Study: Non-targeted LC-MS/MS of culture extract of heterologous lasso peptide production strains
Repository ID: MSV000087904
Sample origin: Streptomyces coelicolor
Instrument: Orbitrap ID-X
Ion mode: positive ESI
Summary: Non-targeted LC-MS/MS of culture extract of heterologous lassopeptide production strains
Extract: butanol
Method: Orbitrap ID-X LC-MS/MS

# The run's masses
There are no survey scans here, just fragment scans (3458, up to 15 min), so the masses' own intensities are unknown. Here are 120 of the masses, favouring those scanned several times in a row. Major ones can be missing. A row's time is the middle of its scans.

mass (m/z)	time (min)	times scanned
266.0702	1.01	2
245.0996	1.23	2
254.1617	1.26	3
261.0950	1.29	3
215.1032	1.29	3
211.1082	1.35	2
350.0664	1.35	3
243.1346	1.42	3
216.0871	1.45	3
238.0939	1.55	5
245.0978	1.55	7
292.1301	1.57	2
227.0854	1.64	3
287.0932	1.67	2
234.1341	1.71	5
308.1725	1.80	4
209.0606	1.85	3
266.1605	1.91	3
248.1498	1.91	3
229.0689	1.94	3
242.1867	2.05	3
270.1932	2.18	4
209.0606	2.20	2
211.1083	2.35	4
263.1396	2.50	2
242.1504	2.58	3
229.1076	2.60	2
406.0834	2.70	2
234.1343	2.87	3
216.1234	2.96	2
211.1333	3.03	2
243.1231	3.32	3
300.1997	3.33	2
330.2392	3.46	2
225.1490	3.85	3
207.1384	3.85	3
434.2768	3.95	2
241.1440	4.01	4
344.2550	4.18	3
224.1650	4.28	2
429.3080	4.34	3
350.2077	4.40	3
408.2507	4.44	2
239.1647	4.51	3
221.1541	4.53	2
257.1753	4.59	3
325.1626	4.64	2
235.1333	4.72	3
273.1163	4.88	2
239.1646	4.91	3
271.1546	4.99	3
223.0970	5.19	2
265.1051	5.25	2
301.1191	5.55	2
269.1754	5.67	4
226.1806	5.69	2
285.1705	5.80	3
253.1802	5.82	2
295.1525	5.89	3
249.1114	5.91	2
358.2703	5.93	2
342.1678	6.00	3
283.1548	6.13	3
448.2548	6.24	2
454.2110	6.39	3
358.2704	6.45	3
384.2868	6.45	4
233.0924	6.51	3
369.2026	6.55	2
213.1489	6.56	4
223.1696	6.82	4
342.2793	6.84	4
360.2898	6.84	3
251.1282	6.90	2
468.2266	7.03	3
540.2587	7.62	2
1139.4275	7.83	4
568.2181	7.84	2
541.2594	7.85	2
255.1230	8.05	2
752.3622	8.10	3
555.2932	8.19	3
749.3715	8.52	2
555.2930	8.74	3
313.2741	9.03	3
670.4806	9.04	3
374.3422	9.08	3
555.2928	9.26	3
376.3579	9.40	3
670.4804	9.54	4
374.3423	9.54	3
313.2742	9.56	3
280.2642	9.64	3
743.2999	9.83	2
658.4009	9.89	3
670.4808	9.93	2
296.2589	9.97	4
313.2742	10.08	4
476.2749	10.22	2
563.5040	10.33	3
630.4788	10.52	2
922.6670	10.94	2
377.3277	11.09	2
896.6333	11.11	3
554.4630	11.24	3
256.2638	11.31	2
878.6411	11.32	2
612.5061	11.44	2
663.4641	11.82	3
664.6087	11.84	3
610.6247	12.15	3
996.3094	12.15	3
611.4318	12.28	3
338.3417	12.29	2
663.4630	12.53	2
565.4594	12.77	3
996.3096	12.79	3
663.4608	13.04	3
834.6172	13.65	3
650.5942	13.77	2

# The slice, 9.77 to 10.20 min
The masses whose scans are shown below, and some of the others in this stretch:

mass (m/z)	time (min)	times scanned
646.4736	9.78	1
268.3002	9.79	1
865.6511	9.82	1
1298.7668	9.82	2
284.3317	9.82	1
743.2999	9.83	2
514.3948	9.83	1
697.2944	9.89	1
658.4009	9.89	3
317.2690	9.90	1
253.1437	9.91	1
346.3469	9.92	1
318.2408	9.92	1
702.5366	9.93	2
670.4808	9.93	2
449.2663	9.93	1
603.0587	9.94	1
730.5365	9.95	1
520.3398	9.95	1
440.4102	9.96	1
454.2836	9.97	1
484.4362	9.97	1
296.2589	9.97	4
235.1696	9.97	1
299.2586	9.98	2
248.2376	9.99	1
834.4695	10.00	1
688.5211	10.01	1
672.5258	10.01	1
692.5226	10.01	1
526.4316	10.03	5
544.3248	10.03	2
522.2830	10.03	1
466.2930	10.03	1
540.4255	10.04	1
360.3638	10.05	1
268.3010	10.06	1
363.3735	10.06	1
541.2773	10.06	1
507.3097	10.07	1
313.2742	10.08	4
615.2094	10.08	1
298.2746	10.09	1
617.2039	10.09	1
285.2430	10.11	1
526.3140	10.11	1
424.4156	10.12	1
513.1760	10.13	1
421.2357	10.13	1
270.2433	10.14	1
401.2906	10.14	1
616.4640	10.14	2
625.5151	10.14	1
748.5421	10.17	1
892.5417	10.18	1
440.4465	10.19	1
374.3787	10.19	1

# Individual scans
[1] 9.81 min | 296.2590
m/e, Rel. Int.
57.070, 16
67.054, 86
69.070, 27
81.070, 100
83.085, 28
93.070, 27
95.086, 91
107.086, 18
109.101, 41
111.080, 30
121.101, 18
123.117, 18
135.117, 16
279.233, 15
Composition C18H34NO2+; not identified further.
Assigned peaks: 135.117: C10H15+ loss of C8H19NO2 | 123.117: C9H15+ loss of C9H19NO2 | 121.101: C9H13+ loss of C9H21NO2 | 111.080: C7H11O+ loss of C11H23NO | 109.101: C8H13+ loss of C10H21NO2 | 107.086: C8H11+ loss of C10H23NO2 | 95.086: C7H11+ | 93.070: C7H9+ | 83.085: C6H11+ | 81.070: C6H9+ | 69.070: C5H9+ | 67.054: C5H7+ | 57.070: C4H9+

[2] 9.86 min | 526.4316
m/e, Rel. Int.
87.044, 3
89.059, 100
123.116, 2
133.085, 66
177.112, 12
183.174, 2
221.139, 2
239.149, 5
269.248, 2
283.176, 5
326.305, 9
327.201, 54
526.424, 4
Ion C27H60NO8+, likely [M+NH4]+ of C27H56O8; structure open. Likely class: Organooxygen compounds.
Chance of each structure for C27H56O8 [M+NH4]+: CCCCCCCCCCCCCOCCOCCOCCOCCOCCOCCOCCO, p=0.19 | CCCCCCCCCCCC(C)OCCOCCOCCOCCOCCOCCOCCO (in silico), p=0.10 | none of these, p=0.71
Assigned peaks: 327.201: C14H31O8+ loss of C13H29N | 283.176: C12H27O7+ | 239.149: C10H23O6+

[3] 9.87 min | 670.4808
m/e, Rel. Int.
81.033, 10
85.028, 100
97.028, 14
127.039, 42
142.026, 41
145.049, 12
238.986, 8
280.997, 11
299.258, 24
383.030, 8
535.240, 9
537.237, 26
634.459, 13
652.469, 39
Candidate ion formulas, none certain: C39H64N3O6+ 0.43. Mass differences fit H2O to 652.469, 2 H2O to 634.459. Small ions: 85.028 C4H5O2+.

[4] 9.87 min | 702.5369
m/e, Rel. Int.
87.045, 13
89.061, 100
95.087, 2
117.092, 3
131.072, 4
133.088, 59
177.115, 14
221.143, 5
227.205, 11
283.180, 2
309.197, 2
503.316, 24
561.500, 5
Best ion formula, uncertain: C35H76NO12+.

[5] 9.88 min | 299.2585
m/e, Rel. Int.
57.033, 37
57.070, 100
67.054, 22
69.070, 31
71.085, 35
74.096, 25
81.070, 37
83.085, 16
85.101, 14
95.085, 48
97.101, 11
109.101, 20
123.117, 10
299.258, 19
Composition C18H35O3+; not identified further. Likely class: Glycerolipids. Possibly formed in the source.
Assigned peaks: 299.258: C18H35O3+ (precursor) | 123.117: C9H15+ loss of C9H20O3 | 109.101: C8H13+ loss of C10H22O3 | 97.101: C7H13+ | 95.085: C7H11+ | 85.101: C6H13+ | 83.085: C6H11+ | 81.070: C6H9+ | 71.085: C5H11+ | 69.070: C5H9+ | 67.054: C5H7+ | 57.070: C4H9+ | 57.033: C3H5O+

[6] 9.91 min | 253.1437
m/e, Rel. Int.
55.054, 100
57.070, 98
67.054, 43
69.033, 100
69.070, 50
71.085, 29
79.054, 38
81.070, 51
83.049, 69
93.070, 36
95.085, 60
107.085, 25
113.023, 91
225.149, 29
Ion C14H21O4+, likely [M+H]+ of C14H20O4; structure open.
Assigned peaks: 225.149: C13H21O3+ loss of CO | 113.023: C5H5O3+ loss of C9H16O | 107.085: C8H11+ loss of C6H10O4 | 95.085: C7H11+ loss of C7H10O4 | 93.070: C7H9+ loss of C7H12O4 | 83.049: C5H7O+ loss of C9H14O3 | 81.070: C6H9+ loss of C8H12O4 | 79.054: C6H7+ loss of C8H14O4 | 71.085: C5H11+ loss of C9H10O4 | 69.070: C5H9+ loss of C9H12O4 | 69.033: C4H5O+ loss of C10H16O3 | 67.054: C5H7+ loss of C9H14O4 | 57.070: C4H9+ loss of C10H12O4 | 55.054: C4H7+ loss of C10H14O4

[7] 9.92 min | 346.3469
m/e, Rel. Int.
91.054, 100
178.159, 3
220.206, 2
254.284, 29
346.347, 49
Ion C24H44N+, likely [M]+ of C24H44N; structure open. Likely class: Benzene and substituted derivatives.
Chance of each structure for C24H44N [M]+: benzyl-dimethyl-pentadecylazanium, CCCCCCCCCCCCCCC[N+](C)(C)Cc1ccccc1, p=0.45 | benzyl-bis(2-ethylhexyl)-methylazanium, CCCCC(CC)C[N+](C)(Cc1ccccc1)CC(CC)CCCC, p=0.03 | none of these, p=0.52
Assigned peaks: 346.347: C24H44N+ (precursor) | 254.284: C17H36N+ loss of C7H8 | 91.054: C7H7+

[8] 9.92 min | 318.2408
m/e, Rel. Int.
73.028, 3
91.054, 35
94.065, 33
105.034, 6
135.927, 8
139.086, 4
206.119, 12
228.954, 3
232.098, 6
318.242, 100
Composition C18H33NNaO2+; not identified further. This ion alone may not settle the call.
Assigned peaks: 318.242: C18H33NNaO2+ (precursor) | 105.034: C7H5O+ | 94.065: C6H8N+ | 91.054: C7H7+ | 73.028: C3H5O2+

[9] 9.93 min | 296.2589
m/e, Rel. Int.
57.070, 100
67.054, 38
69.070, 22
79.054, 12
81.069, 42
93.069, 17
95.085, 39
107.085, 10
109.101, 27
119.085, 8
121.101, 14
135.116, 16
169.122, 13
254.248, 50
Composition C18H34NO2+; not identified further.
Assigned peaks: 254.248: C16H32NO+ loss of C2H2O | 169.122: C10H17O2+ loss of C8H17N | 135.116: C10H15+ loss of C8H19NO2 | 121.101: C9H13+ loss of C9H21NO2 | 119.085: C9H11+ | 109.101: C8H13+ loss of C10H21NO2 | 107.085: C8H11+ loss of C10H23NO2 | 95.085: C7H11+ | 93.069: C7H9+ | 81.069: C6H9+ | 79.054: C6H7+ | 69.070: C5H9+ | 67.054: C5H7+ | 57.070: C4H9+

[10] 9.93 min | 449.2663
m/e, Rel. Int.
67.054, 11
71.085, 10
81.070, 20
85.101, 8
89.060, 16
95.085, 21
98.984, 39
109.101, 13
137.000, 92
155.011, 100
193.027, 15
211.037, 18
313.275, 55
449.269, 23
Best ion formula, uncertain: C22H42O7P+. This ion alone may not settle the call.
Assigned peaks: 449.269: C22H42O7P+ (precursor) | 211.037: C6H12O6P+ | 193.027: C6H10O5P+ | 155.011: C3H8O5P+ | 137.000: C3H6O4P+ | 109.101: C8H13+ | 98.984: H4O4P+ | 95.085: C7H11+ | 89.060: C4H9O2+ | 85.101: C6H13+ | 81.070: C6H9+ | 71.085: C5H11+ | 67.054: C5H7+

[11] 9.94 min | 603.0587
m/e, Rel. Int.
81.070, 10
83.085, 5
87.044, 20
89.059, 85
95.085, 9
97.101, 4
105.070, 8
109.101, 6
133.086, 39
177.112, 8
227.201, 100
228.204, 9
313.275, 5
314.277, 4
Small ions: 109.101 C8H13+, 105.070 C8H9+, 95.085 C7H11+, 89.059 C4H9O2+, 87.044 C4H7O2+, 83.085 C6H11+, 81.070 C6H9+. Possible markers: 89.059 (polyethylene glycol unit).

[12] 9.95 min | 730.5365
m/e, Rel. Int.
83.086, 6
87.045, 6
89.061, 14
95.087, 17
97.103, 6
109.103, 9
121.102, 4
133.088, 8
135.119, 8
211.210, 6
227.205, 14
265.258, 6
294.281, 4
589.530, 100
Best ion formula, uncertain: C40H77NO8P+.
Assigned peaks: 589.530: C35H74O4P+ loss of C5H3NO4 | 83.086: C6H11+

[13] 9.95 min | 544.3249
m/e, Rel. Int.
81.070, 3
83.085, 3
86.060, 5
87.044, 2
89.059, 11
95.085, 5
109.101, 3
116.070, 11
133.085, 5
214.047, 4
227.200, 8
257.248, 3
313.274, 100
Best ion formula, uncertain: C24H51NO10P+.
Assigned peaks: 313.274: C19H37O3+ | 227.200: C14H27O2+ | 214.047: C5H13NO6P+ | 133.085: C6H13O3+ | 95.085: C7H11+ | 89.059: C4H9O2+

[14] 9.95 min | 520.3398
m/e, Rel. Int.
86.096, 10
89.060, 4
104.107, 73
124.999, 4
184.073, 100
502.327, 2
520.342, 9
Fragments are those of a lysophosphatidylcholine. Mass fits LPC 18:2, C26H50NO7P, as [M+H]+. The chain is known only by its carbons and double bonds.
Assigned peaks: 520.342: C26H51NO7P+ (precursor) | 184.073: C5H15NO4P+ | 104.107: C5H14NO+ | 86.096: C5H12N+

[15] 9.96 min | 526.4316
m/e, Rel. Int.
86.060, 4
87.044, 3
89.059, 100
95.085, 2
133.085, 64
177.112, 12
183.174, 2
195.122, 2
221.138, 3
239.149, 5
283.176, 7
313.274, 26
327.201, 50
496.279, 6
Ion C27H60NO8+, likely [M+NH4]+ of C27H56O8; structure open. Likely class: Organooxygen compounds.
Chance of each structure for C27H56O8 [M+NH4]+: CCCCCCCCCCCCCOCCOCCOCCOCCOCCOCCOCCO, p=0.18 | CCCCCCCCCCCC(C)OCCOCCOCCOCCOCCOCCOCCO (in silico), p=0.06 | none of these, p=0.76
Assigned peaks: 327.201: C14H31O8+ loss of C13H29N | 283.176: C12H27O7+ | 239.149: C10H23O6+

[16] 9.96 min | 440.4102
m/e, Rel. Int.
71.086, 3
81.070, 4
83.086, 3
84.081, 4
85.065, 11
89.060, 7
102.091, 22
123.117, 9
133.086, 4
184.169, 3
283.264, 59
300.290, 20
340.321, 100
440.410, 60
Ion C27H54NO3+, likely [M+H]+ of C27H53NO3; structure open. Likely class: Fatty Acyls.
Chance of each structure for C27H53NO3 [M+H]+: CCCCCCCCCCCCCCCC(=O)OCCN1C(C)(C)CC(O)CC1(C)C (in silico), p=0.20 | none of these, p=0.80
Assigned peaks: 440.410: C27H54NO3+ (precursor) | 340.321: C21H42NO2+ loss of C6H12O | 300.290: C18H38NO2+ loss of C9H16O | 283.264: C18H35O2+ loss of C9H19NO | 123.117: C9H15+ | 102.091: C5H12NO+ | 85.065: C5H9O+ | 81.070: C6H9+

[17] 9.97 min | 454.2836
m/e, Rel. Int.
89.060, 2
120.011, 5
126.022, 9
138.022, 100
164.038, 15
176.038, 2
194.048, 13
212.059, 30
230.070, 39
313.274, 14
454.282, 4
Candidate ion formulas, none certain: C21H44NO7S+ 0.36.

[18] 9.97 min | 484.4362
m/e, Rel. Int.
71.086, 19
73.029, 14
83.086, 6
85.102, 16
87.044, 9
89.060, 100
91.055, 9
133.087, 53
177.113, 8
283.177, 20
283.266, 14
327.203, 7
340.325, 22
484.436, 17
Small ions: 91.055 C7H7+, 89.060 C4H9O2+, 87.044 C4H7O2+, 85.102 C6H13+, 83.086 C6H11+, 73.029 C3H5O2+, 71.086 C5H11+. Possible markers: 89.060 (polyethylene glycol unit).

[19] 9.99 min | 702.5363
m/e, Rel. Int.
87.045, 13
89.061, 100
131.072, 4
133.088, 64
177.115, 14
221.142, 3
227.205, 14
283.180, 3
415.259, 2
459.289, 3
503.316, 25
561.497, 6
Best ion formula, uncertain: C35H76NO12+.

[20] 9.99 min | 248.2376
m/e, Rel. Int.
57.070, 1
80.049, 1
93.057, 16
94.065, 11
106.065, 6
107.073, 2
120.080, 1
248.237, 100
Composition C17H30N+; not identified further. Likely class: Pyridines and derivatives.
Assigned peaks: 248.237: C17H30N+ (precursor) | 106.065: C7H8N+ loss of C10H22 | 94.065: C6H8N+ loss of C11H22 | 93.057: C6H7N+•

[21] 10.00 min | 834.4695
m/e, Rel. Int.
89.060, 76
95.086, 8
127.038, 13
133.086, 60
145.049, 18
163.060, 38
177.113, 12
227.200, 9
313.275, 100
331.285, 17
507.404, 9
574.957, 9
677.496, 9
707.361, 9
Small ions: 163.060 C6H11O5+, 133.086 C6H13O3+, 95.086 C7H11+, 89.060 C4H9O2+. Possible markers: 163.060 (hexose oxonium), 133.086 (polyethylene glycol unit), 89.060 (polyethylene glycol unit).

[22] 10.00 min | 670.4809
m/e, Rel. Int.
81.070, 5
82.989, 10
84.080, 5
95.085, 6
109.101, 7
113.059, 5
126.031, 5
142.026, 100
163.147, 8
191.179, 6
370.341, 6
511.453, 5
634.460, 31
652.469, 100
Candidate ion formulas, none certain: C37H69NO7P+ 0.82; C39H64N3O6+ 0.17. If right, neutral C37H68NO7P, [M+H]+. Under C37H69NO7P+: fragment formulas: 652.469 C37H67NO6P+, 634.460 C37H65NO5P+, 191.179 C14H23+, 163.147 C12H19+, 142.026 C2H9NO4P+, 126.031 C2H9NO3P+, 113.059 C6H9O2+, 109.101 C8H13+, 95.085 C7H11+, 84.080 C5H10N+, 82.989 H4O3P+, 81.070 C6H9+. Mass differences fit H2O to 652.469, 2 H2O to 634.460.

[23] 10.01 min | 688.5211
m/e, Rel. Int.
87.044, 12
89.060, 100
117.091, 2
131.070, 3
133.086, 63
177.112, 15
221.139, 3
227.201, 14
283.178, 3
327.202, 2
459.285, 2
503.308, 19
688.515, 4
Ion C34H74NO12+, likely [M+NH4]+ of C34H70O12; structure open. Likely class: Organooxygen compounds.
Chance of each structure for C34H70O12 [M+NH4]+: CCCCCCCCCCCCOCCOCCOCCOCCOCCOCCOCCOCCOCCOCCOCCO, p=0.36 | CCCCCCCCCCC(C)OCCOCCOCCOCCOCCOCCOCCOCCOCCOCCOCCO (in silico), p=0.04 | none of these, p=0.60
Assigned peaks: 688.515: C34H74NO12+ (precursor) | 503.308: C22H47O12+ loss of C12H27N | 227.201: C14H27O2+ | 177.112: C8H17O4+ | 133.086: C6H13O3+ | 89.060: C4H9O2+ | 87.044: C4H7O2+

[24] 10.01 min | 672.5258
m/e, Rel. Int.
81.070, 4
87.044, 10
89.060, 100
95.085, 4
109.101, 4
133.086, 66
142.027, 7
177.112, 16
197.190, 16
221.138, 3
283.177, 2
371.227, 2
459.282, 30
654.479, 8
Ion C34H74NO11+, likely [M+NH4]+ of C34H70O11; structure open. Likely class: Organooxygen compounds.
Chance of each structure for C34H70O11 [M+NH4]+: CCCCCCCCCCCCCCOCCOCCOCCOCCOCCOCCOCCOCCOCCOCCO, p=0.28 | CCCCCCCCCCCCC(C)OCCOCCOCCOCCOCCOCCOCCOCCOCCOCCO (in silico), p=0.05 | none of these, p=0.67
Assigned peaks: 459.282: C20H43O11+ | 197.190: C13H25O+ | 177.112: C8H17O4+ | 133.086: C6H13O3+ | 89.060: C4H9O2+ | 87.044: C4H7O2+

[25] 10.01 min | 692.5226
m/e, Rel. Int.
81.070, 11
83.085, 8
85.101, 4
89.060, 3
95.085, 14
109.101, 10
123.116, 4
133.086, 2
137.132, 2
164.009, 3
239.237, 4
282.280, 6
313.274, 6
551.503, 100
PE 32:0, C37H74NO8P, [M+H]+; phosphatidylethanolamine by its class-specific fragments. Sum composition; the individual chains are not resolved.
Assigned peaks: 551.503: C35H67O4+ loss of C2H8NO4P | 313.274: C19H37O3+ | 282.280: C18H36NO+ | 239.237: C16H31O+ | 109.101: C8H13+ | 95.085: C7H11+ | 83.085: C6H11+ | 81.070: C6H9+

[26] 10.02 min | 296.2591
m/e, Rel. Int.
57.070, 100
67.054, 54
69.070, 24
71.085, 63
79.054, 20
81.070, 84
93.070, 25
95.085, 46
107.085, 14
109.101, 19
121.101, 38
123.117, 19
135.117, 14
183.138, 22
Composition C18H34NO2+; not identified further.
Assigned peaks: 183.138: C11H19O2+ loss of C7H15N | 135.117: C10H15+ loss of C8H19NO2 | 123.117: C9H15+ loss of C9H19NO2 | 121.101: C9H13+ loss of C9H21NO2 | 109.101: C8H13+ loss of C10H21NO2 | 107.085: C8H11+ loss of C10H23NO2 | 95.085: C7H11+ | 93.070: C7H9+ | 81.070: C6H9+ | 79.054: C6H7+ | 71.085: C5H11+ | 69.070: C5H9+ | 67.054: C5H7+ | 57.070: C4H9+

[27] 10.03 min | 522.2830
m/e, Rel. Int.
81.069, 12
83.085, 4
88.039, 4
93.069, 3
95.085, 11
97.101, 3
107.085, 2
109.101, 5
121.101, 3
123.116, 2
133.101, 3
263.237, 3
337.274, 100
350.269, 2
Composition C24H45NO9P+; not identified further. Likely class: Glycerophospholipids.
Assigned peaks: 337.274: C21H37O3+ loss of C3H8NO6P | 109.101: C8H13+ | 95.085: C7H11+ | 88.039: C3H6NO2+ | 83.085: C6H11+ | 81.069: C6H9+

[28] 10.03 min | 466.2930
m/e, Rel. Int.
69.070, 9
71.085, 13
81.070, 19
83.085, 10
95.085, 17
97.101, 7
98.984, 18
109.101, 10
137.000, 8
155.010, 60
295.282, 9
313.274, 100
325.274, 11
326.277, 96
Composition C22H45NO7P+; not identified further. Likely class: Glycerophospholipids.
Assigned peaks: 325.274: C20H37O3+ loss of C2H8NO4P | 313.274: C19H37O3+ loss of C3H8NO4P | 155.010: C3H8O5P+ | 137.000: C3H6O4P+ | 109.101: C8H13+ | 98.984: H4O4P+ | 97.101: C7H13+ | 95.085: C7H11+ | 83.085: C6H11+ | 81.070: C6H9+ | 71.085: C5H11+ | 69.070: C5H9+

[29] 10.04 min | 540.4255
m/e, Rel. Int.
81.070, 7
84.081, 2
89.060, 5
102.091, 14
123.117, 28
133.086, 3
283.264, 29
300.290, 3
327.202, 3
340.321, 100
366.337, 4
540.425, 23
Ion C31H58NO6+, likely [M+H]+ of C31H57NO6; structure open. Likely class: Fatty Acyls.
Chance of each structure for C31H57NO6 [M+H]+: CCCCCCCCCCCCCCCC(=O)OCCN1C(C)(C)CC(OC(=O)CCC(=O)O)CC1(C)C (in silico), p=0.23 | none of these, p=0.77
Assigned peaks: 540.425: C31H58NO6+ (precursor) | 340.321: C21H42NO2+ | 283.264: C18H35O2+ | 123.117: C9H15+ | 102.091: C5H12NO+ | 81.070: C6H9+

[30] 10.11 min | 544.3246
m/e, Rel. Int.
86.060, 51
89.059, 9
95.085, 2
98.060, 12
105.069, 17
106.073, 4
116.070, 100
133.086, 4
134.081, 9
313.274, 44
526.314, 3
Candidate ion formulas, none certain: C24H51NO10P+ 0.79; C26H46N3O9+ 0.09. If right, neutral C24H50NO10P, [M+H]+. Under C24H51NO10P+: peaks explained: 313.274 C19H37O3+, 134.081 C5H12NO3+, 116.070 C5H10NO2+, 105.069 C8H9+, 98.060 C5H8NO+, 89.059 C4H9O2+, 86.060 C4H8NO+.

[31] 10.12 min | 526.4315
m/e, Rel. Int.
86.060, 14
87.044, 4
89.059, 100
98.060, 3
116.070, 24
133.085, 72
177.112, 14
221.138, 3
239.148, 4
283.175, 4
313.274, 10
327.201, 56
Composition C27H60NO8+; not identified further. Likely class: Organooxygen compounds.
Assigned peaks: 327.201: C14H31O8+ loss of C13H29N | 283.175: C12H27O7+

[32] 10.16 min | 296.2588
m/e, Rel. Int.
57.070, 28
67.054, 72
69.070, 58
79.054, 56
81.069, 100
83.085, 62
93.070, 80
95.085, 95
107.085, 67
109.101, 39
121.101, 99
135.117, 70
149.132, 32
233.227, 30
Composition C18H34NO2+; not identified further.
Assigned peaks: 233.227: C17H29+ loss of CH5NO2 | 149.132: C11H17+ loss of C7H17NO2 | 135.117: C10H15+ loss of C8H19NO2 | 121.101: C9H13+ loss of C9H21NO2 | 109.101: C8H13+ loss of C10H21NO2 | 107.085: C8H11+ loss of C10H23NO2 | 95.085: C7H11+ | 93.070: C7H9+ | 83.085: C6H11+ | 81.069: C6H9+ | 79.054: C6H7+ | 69.070: C5H9+ | 67.054: C5H7+ | 57.070: C4H9+

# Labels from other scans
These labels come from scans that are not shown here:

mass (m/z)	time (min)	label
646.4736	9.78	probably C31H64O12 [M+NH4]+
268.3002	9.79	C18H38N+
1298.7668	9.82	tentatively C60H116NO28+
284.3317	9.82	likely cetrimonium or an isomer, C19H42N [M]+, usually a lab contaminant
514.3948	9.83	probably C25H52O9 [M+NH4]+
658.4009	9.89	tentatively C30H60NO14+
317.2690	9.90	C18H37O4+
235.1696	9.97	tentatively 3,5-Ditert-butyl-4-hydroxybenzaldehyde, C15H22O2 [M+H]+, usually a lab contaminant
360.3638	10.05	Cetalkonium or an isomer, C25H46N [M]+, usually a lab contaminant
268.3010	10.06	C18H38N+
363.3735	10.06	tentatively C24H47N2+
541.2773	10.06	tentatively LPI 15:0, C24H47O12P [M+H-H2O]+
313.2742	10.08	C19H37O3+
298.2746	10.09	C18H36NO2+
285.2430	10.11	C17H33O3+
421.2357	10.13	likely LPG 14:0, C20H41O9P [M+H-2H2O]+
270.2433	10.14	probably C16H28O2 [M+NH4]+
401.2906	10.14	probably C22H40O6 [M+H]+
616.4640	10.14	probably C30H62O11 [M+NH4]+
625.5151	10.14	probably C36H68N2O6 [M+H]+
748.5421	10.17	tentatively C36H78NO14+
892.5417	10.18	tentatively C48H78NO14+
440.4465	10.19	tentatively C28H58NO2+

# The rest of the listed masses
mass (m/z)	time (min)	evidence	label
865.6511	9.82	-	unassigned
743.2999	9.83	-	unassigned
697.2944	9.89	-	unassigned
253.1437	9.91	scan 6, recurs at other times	probably C14H20O4 [M+H]+ (perhaps background, or a peak's tail)
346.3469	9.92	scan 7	probably C24H44N [M]+
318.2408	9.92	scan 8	probably C18H33NNaO2+
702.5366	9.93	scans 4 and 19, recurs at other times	tentatively C35H76NO12+ (perhaps background, or a peak's tail)
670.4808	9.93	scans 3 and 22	unassigned
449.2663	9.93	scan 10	tentatively C22H42O7P+
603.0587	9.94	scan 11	unassigned
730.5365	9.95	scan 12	tentatively C40H77NO8P+
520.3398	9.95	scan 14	LPC 18:2, C26H50NO7P [M+H]+
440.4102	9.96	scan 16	probably C27H53NO3 [M+H]+
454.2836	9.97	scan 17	unassigned
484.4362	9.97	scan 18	unassigned
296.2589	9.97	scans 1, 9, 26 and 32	C18H34NO2+
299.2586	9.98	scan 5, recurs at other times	C18H35O3+ (perhaps background, or a peak's tail)
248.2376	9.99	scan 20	C17H30N+
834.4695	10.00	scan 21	unassigned
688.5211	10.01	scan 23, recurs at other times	probably C34H70O12 [M+NH4]+ (perhaps background, or a peak's tail)
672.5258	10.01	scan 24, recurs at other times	probably C34H70O11 [M+NH4]+ (perhaps background, or a peak's tail)
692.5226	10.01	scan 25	PE 32:0, C37H74NO8P [M+H]+
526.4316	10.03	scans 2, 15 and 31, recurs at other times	probably C27H56O8 [M+NH4]+ (perhaps background, or a peak's tail)
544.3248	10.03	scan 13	tentatively C24H51NO10P+
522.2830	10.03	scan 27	C24H45NO9P+
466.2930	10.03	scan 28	C22H45NO7P+
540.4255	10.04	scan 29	probably C31H57NO6 [M+H]+
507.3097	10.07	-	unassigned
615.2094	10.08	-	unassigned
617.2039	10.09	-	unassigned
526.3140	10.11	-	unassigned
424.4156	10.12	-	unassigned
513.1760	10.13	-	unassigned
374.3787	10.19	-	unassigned